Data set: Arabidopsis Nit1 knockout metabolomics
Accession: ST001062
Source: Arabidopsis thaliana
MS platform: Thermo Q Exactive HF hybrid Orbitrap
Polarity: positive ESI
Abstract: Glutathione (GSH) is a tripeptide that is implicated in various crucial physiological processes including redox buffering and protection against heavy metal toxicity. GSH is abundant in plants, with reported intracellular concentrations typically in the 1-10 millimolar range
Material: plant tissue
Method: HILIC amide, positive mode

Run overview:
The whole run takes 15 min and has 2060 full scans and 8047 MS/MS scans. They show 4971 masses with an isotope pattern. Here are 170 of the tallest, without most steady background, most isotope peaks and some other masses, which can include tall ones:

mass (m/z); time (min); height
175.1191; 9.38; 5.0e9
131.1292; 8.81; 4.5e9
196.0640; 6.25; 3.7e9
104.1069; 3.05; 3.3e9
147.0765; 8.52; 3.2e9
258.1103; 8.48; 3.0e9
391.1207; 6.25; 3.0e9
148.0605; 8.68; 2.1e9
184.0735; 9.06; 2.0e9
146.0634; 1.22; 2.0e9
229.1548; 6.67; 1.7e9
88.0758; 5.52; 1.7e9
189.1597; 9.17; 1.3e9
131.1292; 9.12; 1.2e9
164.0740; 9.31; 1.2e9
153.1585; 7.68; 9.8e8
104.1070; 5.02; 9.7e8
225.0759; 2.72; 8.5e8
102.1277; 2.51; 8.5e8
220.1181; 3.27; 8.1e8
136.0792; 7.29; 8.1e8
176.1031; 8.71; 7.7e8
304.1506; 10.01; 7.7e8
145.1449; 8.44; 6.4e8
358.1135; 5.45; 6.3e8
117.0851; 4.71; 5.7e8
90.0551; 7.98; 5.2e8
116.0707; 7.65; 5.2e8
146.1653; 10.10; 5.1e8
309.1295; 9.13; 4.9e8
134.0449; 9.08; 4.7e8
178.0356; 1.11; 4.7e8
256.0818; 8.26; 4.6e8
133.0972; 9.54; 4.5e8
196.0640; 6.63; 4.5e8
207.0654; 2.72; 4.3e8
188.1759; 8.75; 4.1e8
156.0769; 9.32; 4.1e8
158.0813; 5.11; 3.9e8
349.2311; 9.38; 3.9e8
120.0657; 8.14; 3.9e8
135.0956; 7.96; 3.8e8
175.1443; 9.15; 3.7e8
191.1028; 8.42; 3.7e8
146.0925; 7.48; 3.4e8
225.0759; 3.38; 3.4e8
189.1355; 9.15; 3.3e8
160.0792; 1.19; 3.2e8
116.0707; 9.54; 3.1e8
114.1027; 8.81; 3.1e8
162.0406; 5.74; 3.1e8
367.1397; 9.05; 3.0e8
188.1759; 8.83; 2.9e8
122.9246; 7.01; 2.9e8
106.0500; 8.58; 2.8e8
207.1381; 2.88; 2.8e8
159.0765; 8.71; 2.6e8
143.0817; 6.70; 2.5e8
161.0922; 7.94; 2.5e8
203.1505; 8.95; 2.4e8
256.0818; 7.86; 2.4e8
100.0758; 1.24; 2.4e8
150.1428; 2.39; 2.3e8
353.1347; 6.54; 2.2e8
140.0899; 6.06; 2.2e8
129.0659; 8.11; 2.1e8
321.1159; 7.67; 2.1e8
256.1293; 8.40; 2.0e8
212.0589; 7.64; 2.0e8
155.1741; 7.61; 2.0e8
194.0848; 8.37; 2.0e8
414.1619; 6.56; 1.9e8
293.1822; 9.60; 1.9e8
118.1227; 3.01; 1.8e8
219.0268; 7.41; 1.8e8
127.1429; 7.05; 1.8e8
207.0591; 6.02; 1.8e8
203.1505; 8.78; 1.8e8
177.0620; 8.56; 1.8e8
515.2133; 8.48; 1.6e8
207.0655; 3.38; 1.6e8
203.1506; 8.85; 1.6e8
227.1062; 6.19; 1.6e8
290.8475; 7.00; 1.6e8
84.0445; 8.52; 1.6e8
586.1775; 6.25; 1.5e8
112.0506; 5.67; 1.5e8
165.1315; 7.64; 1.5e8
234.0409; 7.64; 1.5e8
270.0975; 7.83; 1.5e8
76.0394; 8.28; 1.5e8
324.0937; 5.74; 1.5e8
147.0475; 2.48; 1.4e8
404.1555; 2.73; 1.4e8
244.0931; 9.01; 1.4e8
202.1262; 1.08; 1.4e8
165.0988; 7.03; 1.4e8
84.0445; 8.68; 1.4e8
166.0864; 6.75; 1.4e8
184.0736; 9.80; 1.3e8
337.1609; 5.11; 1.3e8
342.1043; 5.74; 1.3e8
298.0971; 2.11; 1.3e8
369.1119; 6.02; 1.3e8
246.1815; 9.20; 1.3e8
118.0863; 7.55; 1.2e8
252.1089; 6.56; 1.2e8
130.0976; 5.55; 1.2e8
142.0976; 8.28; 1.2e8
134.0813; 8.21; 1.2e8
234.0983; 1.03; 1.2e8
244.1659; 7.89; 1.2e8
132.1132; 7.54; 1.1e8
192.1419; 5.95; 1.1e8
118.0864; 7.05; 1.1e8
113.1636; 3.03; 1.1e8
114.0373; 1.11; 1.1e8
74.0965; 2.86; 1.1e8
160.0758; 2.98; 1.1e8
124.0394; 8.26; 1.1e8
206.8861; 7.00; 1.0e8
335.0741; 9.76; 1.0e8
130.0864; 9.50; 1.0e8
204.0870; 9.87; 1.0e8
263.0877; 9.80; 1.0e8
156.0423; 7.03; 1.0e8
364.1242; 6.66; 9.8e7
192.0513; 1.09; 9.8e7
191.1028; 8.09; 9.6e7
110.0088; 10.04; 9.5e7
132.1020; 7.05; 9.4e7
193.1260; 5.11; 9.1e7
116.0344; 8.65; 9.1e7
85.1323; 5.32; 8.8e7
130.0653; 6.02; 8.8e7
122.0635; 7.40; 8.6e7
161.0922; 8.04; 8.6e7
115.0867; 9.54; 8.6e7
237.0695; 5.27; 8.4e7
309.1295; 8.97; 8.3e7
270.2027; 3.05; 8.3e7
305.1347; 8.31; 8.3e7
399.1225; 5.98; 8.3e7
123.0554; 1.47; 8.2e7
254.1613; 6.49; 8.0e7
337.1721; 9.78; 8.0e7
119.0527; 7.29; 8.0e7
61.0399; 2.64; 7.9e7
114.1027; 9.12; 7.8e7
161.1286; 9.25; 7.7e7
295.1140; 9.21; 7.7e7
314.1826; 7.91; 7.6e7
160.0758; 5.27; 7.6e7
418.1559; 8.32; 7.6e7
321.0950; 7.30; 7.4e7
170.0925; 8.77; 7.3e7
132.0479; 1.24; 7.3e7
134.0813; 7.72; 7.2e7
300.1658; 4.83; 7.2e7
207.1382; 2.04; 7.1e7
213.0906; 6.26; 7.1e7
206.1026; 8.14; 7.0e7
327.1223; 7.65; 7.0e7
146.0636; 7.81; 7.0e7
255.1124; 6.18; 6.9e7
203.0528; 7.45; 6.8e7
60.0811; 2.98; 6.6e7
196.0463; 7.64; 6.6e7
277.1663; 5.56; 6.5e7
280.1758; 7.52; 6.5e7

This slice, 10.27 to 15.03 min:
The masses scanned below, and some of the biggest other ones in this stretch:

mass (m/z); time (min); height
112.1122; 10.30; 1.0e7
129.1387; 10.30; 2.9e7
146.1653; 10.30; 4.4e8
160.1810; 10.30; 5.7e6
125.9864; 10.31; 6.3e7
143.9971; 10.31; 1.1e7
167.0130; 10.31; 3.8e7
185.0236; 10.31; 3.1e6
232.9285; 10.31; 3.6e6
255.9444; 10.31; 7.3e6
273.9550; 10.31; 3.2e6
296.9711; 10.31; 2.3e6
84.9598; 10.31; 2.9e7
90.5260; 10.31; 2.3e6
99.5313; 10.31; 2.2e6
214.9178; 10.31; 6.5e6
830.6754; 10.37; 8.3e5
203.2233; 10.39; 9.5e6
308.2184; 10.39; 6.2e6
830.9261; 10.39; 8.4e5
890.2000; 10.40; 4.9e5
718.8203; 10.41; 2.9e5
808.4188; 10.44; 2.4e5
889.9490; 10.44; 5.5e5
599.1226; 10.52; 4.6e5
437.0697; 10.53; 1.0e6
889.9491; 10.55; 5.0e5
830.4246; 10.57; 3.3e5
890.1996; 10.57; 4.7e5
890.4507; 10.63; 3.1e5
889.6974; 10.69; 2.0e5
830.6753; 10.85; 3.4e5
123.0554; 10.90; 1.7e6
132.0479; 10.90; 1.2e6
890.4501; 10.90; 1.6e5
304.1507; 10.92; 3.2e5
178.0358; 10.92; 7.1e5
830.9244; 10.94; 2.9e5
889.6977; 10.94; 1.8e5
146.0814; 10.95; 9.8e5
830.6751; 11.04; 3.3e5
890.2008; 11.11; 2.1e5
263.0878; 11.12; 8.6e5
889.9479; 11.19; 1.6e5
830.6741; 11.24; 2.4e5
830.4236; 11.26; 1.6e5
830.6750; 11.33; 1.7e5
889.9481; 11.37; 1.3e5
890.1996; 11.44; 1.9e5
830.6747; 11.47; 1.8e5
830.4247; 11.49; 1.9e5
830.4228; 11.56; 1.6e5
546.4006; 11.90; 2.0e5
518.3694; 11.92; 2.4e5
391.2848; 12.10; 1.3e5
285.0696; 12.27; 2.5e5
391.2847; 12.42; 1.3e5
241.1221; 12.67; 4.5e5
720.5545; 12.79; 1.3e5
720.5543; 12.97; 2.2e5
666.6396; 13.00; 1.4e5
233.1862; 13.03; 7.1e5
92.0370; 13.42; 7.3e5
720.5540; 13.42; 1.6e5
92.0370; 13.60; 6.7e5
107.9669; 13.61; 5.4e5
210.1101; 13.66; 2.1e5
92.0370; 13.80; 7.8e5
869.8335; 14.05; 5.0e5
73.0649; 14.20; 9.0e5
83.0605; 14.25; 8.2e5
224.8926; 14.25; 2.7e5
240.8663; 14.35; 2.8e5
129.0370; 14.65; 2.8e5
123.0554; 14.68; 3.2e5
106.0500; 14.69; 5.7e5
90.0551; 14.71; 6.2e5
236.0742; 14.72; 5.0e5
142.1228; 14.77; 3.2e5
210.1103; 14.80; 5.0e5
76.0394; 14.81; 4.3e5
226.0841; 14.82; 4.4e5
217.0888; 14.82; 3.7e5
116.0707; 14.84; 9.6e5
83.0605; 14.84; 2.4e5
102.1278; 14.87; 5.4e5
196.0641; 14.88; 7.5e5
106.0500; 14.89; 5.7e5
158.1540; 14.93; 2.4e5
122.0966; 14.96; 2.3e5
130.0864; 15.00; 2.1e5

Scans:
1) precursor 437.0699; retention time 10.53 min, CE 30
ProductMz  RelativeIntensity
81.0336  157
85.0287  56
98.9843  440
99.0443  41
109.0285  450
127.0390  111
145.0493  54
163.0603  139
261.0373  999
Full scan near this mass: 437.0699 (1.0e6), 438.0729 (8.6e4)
Fragment formulas: 261.0373 C6H14O9P+, 109.0285 C6H5O2+, 98.9843 H4O4P+. Ion C12H22O15P+, likely [M+H]+ of C12H21O15P; structure open.
Candidates for C12H21O15P [M+H]+, with the chance of each: O=C(O)C1OC(OC2C(O)C(O)C(O)C(OP(=O)(O)O)C2O)C(O)C(O)C1O (in silico): 6%; O=C(O)C1OC(OC2C(O)C(O)C(O)C(O)C2OP(=O)(O)O)C(O)C(O)C1O (in silico): 5%; not listed: 89%

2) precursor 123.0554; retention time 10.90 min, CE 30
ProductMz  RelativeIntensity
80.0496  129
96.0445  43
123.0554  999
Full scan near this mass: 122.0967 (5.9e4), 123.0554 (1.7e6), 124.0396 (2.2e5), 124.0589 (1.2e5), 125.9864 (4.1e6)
Assigned ions: 96.0445 C5H6NO+, 80.0496 C5H6N+. [M+H]+ of C6H6N2O: Nicotinamide, NC(=O)c1cccnc1.
Candidates for C6H6N2O [M+H]+, with the chance of each: Nicotinamide, NC(=O)c1cccnc1: 93%; Isonicotinamide, NC(=O)c1ccncc1: 4%; not listed: 3%

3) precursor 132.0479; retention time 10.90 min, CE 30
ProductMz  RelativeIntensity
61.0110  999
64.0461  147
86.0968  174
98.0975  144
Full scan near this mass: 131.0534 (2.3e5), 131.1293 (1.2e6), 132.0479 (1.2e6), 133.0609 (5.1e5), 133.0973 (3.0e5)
Composition C5H10NOS+; not identified further.

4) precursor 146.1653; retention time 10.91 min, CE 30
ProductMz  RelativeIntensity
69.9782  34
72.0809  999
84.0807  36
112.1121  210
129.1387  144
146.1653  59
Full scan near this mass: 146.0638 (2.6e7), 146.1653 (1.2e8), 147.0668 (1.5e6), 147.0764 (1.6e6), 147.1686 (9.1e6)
Peaks explained: 129.1387 C7H17N2+, 72.0809 C4H10N+. Composition C7H20N3+; not identified further. Class: Organonitrogen compounds.

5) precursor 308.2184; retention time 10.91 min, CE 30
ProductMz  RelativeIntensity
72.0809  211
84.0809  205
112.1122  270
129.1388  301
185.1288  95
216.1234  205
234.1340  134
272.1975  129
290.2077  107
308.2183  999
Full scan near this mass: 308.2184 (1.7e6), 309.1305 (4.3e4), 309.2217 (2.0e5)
Fragments: 234.1340 C10H20NO5+, 216.1234 C10H18NO4+, 129.1388 C7H17N2+, 112.1122 C7H14N+, 84.0809 C5H10N+, 72.0809 C4H10N+. Ion C13H30N3O5+, likely [M+H]+ of C13H29N3O5; structure open.

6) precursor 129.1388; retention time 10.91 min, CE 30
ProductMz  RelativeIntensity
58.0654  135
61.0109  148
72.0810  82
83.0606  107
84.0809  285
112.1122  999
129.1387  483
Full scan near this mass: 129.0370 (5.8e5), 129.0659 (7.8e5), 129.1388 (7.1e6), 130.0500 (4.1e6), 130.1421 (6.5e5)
Comes out with scan 4, and the two masses fit one molecule, C7H16N2, as [M+NH4]+ there and [M+H]+ here. The ion is then C7H17N2+.

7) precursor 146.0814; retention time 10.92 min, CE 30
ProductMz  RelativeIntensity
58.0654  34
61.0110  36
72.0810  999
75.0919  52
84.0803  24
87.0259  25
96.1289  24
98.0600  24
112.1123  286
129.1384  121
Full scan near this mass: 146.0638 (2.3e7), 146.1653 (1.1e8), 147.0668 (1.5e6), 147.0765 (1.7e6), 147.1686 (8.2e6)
Ion C6H12NO3+, likely [M+H]+ of C6H11NO3; structure open. Class: Carboxylic acids and derivatives.

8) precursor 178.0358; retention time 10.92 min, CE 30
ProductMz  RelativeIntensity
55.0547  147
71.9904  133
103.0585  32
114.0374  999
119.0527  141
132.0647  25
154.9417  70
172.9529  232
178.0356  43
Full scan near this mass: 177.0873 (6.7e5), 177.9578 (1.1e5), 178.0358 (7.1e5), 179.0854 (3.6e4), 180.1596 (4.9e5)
Assigned ions: 119.0527 C5H11OS+, 114.0374 C5H8NS+, 71.9904 C2H2NS+, 55.0547 C4H7+. sulforaphane, C[S+]([O-])CCCCN=C=S or a close isomer (C6H11NOS2, [M+H]+).
Candidates for C6H11NOS2 [M+H]+, with the chance of each: sulforaphane, C[S+]([O-])CCCCN=C=S: 46%; not listed: 54%

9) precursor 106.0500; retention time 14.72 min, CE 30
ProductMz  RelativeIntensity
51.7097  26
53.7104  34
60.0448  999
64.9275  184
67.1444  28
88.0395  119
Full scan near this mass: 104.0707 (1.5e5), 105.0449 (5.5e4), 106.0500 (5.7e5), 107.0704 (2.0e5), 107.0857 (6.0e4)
Mass differences fit H2O to 88.0395, CH2O2 to 60.0448. Peaks explained: 88.0395 C3H6NO2+, 60.0448 C2H6NO+. Tentatively SERINE, NC(CO)C(=O)O (C3H7NO3, [M+H]+).
Candidates for C3H7NO3 [M+H]+, with the chance of each: SERINE, NC(CO)C(=O)O: 62%; not listed: 38%

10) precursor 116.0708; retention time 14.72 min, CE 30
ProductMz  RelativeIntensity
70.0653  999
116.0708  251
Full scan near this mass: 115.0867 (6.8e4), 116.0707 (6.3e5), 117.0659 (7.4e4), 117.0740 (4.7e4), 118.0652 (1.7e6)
Mass differences fit CH2O2 to 70.0653. Composition C5H10NO2+; not identified further. A better scan would help confirm this.
Candidates for C5H9NO2 [M+H]+, with the chance of each: Proline, O=C(O)C1CCCN1: 32%; not listed: 68%

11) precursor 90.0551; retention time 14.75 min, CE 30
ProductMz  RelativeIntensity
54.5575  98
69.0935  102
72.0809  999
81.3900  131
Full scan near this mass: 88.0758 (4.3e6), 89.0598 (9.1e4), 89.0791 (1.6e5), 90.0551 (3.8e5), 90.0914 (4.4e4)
Composition C3H8NO2+; not identified further. A better scan would help confirm this. Much of the strong signal is not assigned to this ion.

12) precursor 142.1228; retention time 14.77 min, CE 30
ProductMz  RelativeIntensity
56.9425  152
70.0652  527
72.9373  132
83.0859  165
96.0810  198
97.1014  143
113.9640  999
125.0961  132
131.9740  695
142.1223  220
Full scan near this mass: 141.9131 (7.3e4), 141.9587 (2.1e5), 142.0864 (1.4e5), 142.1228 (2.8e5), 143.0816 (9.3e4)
Fragments: 97.1014 C7H13+, 96.0810 C6H10N+, 83.0859 C6H11+, 70.0652 C4H8N+. Composition C8H16NO+; not identified further. The spectrum may be mixed.

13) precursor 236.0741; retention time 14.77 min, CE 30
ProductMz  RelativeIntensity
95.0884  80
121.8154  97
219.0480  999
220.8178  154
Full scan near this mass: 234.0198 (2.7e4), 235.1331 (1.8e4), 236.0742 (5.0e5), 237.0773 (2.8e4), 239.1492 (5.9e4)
Mass differences fit NH3 to 219.0480. Tentative composition C12H14NO2S+.

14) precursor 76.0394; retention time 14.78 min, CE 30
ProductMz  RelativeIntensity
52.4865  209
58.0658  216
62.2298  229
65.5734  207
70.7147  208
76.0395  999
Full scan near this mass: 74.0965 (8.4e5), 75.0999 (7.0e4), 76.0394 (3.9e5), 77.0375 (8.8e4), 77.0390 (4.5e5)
Tentative composition C2H6NO2+. A better scan would help confirm this. Much of the strong signal is not assigned to this ion.

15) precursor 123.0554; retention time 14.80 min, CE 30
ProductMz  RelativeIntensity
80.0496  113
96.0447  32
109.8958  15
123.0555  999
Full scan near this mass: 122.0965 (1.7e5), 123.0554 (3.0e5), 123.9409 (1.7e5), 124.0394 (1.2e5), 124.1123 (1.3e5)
Mass differences fit HCN to 96.0447, HNCO to 80.0496. Assigned ions: 96.0447 C5H6NO+, 80.0496 C5H6N+. Tentatively Nicotinamide, NC(=O)c1cccnc1 (C6H6N2O, [M+H]+).
Candidates for C6H6N2O [M+H]+, with the chance of each: Nicotinamide, NC(=O)c1cccnc1: 60%; Isonicotinamide, NC(=O)c1ccncc1: 19%; not listed: 21%

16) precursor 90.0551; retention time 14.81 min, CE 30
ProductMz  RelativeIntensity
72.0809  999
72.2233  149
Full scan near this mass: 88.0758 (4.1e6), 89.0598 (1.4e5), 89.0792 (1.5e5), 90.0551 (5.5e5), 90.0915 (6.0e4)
Composition C3H8NO2+; not identified further. A better scan would help confirm this. Much of the strong signal is not assigned to this ion.

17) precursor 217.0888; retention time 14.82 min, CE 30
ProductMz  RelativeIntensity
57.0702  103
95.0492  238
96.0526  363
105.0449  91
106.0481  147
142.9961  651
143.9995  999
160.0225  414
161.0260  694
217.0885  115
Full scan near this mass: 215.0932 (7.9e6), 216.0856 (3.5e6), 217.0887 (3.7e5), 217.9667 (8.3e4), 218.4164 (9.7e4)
Likely magnesium adduct ion: MgC4H16N3O4Na+.

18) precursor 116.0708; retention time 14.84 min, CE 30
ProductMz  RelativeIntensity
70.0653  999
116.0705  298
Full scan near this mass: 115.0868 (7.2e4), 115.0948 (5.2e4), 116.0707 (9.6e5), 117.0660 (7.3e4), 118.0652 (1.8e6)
Mass differences fit CH2O2 to 70.0653. Ion C5H10NO2+, likely [M+H]+ of C5H9NO2; structure open. A better scan would help confirm this.
Candidates for C5H9NO2 [M+H]+, with the chance of each: Proline, O=C(O)C1CCCN1: 32%; not listed: 68%

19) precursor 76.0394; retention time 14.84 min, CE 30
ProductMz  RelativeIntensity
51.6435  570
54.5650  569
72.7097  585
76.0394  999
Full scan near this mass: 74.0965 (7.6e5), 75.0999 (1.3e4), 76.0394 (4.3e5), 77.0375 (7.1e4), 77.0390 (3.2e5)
Tentative composition C2H6NO2+. A better scan would help confirm this. Much of the strong signal is not assigned to this ion.

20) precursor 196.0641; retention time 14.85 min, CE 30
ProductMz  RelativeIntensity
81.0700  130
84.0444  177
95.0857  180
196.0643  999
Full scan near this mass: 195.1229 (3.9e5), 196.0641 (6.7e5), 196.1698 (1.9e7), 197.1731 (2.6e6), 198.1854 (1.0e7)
Ion C6H14NO4S+, likely [M+H]+ of C6H13NO4S; structure open. A better scan would help confirm this. The spectrum may be mixed.
Candidates for C6H13NO4S [M+H]+, with the chance of each: MES, O=S(=O)(O)CCN1CCOCC1: 10%; not listed: 90%

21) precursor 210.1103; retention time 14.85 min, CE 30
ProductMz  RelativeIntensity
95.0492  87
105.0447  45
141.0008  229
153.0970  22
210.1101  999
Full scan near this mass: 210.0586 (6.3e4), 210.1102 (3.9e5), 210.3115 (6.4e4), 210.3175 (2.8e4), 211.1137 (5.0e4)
Composition C9H17NNaO3+; not identified further. This ion alone may not settle the call.

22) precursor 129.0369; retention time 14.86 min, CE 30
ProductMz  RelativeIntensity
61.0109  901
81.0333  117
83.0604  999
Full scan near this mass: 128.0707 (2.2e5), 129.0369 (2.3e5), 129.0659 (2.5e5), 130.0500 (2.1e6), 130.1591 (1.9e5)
Peaks explained: 81.0333 C5H5O+, 61.0109 C2H5S+. Composition C6H9OS+; not identified further. The spectrum may be mixed.

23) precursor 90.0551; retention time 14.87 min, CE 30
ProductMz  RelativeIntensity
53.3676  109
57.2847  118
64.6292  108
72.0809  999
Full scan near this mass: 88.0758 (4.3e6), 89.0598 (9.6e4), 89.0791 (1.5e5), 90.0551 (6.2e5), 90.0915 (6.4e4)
Composition C3H8NO2+; not identified further. A better scan would help confirm this. Much of the strong signal is not assigned to this ion.

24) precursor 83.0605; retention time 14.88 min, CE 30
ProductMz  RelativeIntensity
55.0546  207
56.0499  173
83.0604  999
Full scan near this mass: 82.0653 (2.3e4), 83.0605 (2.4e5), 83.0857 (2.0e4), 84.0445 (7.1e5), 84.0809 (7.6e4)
Mass differences fit HCN to 56.0499. Ion C4H7N2+, likely [M+H]+ of C4H6N2; structure open.

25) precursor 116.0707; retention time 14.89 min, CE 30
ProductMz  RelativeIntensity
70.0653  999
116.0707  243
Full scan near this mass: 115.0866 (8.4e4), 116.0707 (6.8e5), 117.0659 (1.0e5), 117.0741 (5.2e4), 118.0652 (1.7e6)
Mass differences fit CH2O2 to 70.0653. Ion C5H10NO2+, likely [M+H]+ of C5H9NO2; structure open. A better scan would help confirm this.
Candidates for C5H9NO2 [M+H]+, with the chance of each: Proline, O=C(O)C1CCCN1: 32%; not listed: 68%

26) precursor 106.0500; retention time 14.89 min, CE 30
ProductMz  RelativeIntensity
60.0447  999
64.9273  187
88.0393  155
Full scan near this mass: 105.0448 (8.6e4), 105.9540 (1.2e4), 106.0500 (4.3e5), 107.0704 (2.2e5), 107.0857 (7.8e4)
Mass differences fit H2O to 88.0393, CH2O2 to 60.0447. Assigned ions: 88.0393 C3H6NO2+, 60.0447 C2H6NO+. Tentatively SERINE, NC(CO)C(=O)O (C3H7NO3, [M+H]+).
Candidates for C3H7NO3 [M+H]+, with the chance of each: SERINE, NC(CO)C(=O)O: 62%; not listed: 38%

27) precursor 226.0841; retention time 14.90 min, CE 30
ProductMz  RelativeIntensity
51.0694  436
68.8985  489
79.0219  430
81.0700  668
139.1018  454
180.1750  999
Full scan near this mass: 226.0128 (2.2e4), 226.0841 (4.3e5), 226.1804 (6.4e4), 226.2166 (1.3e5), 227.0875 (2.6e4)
Composition C9H17KNO3+; not identified further. This ion alone may not settle the call.

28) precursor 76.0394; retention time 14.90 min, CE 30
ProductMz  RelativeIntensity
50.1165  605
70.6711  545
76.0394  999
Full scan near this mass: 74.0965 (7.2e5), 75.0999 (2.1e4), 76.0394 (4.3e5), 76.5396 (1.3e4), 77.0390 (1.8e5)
Composition C2H6NO2+; not identified further. A better scan would help confirm this. Much of the strong signal is not assigned to this ion.

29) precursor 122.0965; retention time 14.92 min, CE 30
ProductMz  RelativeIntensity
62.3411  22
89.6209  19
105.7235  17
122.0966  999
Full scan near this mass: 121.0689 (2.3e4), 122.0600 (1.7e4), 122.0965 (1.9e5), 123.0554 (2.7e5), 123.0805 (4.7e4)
Composition C8H12N+; not identified further. A better scan would help confirm this.

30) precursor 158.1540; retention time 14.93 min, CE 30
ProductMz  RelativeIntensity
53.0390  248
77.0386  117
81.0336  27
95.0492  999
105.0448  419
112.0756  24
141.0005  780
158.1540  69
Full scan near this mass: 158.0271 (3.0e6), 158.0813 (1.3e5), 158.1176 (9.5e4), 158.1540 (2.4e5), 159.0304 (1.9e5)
Tentative composition C9H20NO+. The call may need more than this one scan. Much of the strong signal is not assigned to this ion. The spectrum may be mixed.

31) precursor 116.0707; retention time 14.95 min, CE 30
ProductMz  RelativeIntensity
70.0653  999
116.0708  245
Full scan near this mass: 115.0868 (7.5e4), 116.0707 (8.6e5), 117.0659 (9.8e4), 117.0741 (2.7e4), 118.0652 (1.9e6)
Mass differences fit CH2O2 to 70.0653. [M+H]+ of C5H9NO2, probably Proline, O=C(O)C1CCCN1. Class: Carboxylic acids and derivatives. A better scan would help confirm this.
Candidates for C5H9NO2 [M+H]+, with the chance of each: Proline, O=C(O)C1CCCN1: 86%; not listed: 14%

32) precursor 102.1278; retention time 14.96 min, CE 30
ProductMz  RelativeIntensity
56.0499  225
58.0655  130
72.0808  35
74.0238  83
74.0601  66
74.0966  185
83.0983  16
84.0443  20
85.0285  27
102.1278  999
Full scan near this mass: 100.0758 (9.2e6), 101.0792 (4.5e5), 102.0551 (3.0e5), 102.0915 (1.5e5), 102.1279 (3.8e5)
Mass differences fit C2H4 to 74.0966. Assigned product ions: 74.0966 C4H12N+, 72.0808 C4H10N+, 58.0655 C3H8N+. Ion C6H16N+, likely [M+H]+ of C6H15N; structure open. The spectrum may be mixed.

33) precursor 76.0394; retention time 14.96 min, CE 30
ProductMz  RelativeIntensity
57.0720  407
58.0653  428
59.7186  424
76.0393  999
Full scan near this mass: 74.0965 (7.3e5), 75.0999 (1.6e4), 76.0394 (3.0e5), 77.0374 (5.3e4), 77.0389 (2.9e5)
Composition C2H6NO2+; not identified further. A better scan would help confirm this. Much of the strong signal is not assigned to this ion.

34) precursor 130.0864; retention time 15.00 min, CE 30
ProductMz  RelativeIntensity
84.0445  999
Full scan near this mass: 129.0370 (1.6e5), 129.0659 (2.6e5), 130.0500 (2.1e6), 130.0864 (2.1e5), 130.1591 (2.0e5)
Mass differences fit C2H6O to 84.0445. Tentatively Pipecolic acid, O=C(O)C1CCCCN1 (C6H11NO2, [M+H]+). Class: Carboxylic acids and derivatives. The spectrum may be mixed.
Candidates for C6H11NO2 [M+H]+, with the chance of each: Pipecolic acid, O=C(O)C1CCCCN1: 65%; not listed: 35%

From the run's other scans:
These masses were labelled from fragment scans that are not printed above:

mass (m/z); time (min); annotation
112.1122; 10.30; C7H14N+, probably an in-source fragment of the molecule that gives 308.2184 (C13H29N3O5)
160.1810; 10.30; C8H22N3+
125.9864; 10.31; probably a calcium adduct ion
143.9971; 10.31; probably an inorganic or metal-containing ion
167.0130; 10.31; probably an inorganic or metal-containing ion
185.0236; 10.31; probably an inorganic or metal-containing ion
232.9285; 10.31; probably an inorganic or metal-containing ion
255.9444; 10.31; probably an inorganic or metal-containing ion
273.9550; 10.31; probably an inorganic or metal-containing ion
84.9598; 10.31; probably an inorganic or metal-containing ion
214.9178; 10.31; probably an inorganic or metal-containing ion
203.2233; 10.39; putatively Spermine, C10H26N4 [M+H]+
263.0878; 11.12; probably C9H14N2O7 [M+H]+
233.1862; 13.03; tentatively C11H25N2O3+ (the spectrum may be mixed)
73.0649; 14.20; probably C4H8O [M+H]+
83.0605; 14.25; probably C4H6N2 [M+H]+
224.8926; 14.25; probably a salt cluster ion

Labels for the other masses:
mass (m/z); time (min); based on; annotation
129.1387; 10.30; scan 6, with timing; probably [M+H]+ of the molecule that gives 146.1653 (C7H16N2)
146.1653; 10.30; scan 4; C7H20N3+, which with 129.1387 fits [M+NH4]+ of C7H16N2
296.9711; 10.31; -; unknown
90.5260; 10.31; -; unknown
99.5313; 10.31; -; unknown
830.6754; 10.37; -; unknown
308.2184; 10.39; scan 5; probably C13H29N3O5 [M+H]+
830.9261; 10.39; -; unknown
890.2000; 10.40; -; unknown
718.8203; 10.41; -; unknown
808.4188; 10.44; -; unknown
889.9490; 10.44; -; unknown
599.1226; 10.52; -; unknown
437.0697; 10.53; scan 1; probably C12H21O15P [M+H]+
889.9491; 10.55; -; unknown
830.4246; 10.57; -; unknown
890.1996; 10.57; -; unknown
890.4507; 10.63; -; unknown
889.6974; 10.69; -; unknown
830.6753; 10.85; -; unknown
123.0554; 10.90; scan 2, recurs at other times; Nicotinamide, C6H6N2O [M+H]+ (perhaps background, or a peak's tail)
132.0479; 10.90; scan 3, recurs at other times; C5H10NOS+ (perhaps background, or a peak's tail)
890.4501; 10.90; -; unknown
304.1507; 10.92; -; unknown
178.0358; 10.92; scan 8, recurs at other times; sulforaphane or an isomer, C6H11NOS2 [M+H]+ (perhaps background, or a peak's tail)
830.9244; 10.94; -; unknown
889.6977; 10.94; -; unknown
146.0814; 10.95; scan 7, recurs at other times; probably C6H11NO3 [M+H]+ (perhaps background, or a peak's tail)
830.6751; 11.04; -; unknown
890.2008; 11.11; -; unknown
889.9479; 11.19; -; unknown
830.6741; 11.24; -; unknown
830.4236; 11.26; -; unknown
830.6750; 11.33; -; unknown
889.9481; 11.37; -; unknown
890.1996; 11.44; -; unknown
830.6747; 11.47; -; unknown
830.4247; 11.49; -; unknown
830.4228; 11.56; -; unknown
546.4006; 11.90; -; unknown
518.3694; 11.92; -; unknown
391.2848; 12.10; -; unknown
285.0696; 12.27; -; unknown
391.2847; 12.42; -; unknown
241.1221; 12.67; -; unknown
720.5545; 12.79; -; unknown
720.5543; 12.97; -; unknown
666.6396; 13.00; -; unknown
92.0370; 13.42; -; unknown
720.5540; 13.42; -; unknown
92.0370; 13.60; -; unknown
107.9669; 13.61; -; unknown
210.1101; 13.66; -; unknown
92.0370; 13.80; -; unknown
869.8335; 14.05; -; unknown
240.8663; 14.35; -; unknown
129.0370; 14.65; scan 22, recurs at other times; C6H9OS+ (the spectrum may be mixed) (perhaps background, or a peak's tail)
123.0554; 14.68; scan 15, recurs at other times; tentatively Nicotinamide, C6H6N2O [M+H]+ (perhaps background, or a peak's tail)
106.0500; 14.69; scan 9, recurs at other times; tentatively SERINE, C3H7NO3 [M+H]+ (perhaps background, or a peak's tail)
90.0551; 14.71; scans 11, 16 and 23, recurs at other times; probably C3H8NO2+ (the spectrum may be mixed) (perhaps background, or a peak's tail)
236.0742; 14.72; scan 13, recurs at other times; tentatively C12H14NO2S+ (perhaps background, or a peak's tail)
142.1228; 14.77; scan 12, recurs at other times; probably C8H16NO+ (the spectrum may be mixed) (perhaps background, or a peak's tail)
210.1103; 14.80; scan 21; probably C9H17NNaO3+
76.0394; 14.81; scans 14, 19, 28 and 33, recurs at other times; tentatively C2H6NO2+ (the spectrum may be mixed) (perhaps background, or a peak's tail)
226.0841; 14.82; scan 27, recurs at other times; probably C9H17KNO3+ (perhaps background, or a peak's tail)
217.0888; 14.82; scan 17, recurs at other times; probably a magnesium adduct ion (perhaps background, or a peak's tail)
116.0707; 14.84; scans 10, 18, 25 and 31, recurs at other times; likely Proline, C5H9NO2 [M+H]+ (perhaps background, or a peak's tail)
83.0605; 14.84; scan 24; probably C4H6N2 [M+H]+
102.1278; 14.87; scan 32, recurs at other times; probably C6H15N [M+H]+ (the spectrum may be mixed) (perhaps background, or a peak's tail)
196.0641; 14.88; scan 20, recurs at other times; probably C6H13NO4S [M+H]+ (the spectrum may be mixed) (perhaps background, or a peak's tail)
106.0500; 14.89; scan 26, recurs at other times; tentatively SERINE, C3H7NO3 [M+H]+ (perhaps background, or a peak's tail)
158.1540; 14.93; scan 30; tentatively C9H20NO+ (the spectrum may be mixed)
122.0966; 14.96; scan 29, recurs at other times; probably C8H12N+ (perhaps background, or a peak's tail)
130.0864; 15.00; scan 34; tentatively Pipecolic acid, C6H11NO2 [M+H]+ (the spectrum may be mixed)

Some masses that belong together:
- At 10.30 min, 2 masses probably come from one molecule, C7H16N2: 146.1653 [M+NH4]+ and 129.1387 [M+H]+.
- At 10.39 min, 2 masses probably come from one molecule, C13H29N3O5: 308.2184 [M+H]+ and 112.1122 fragment.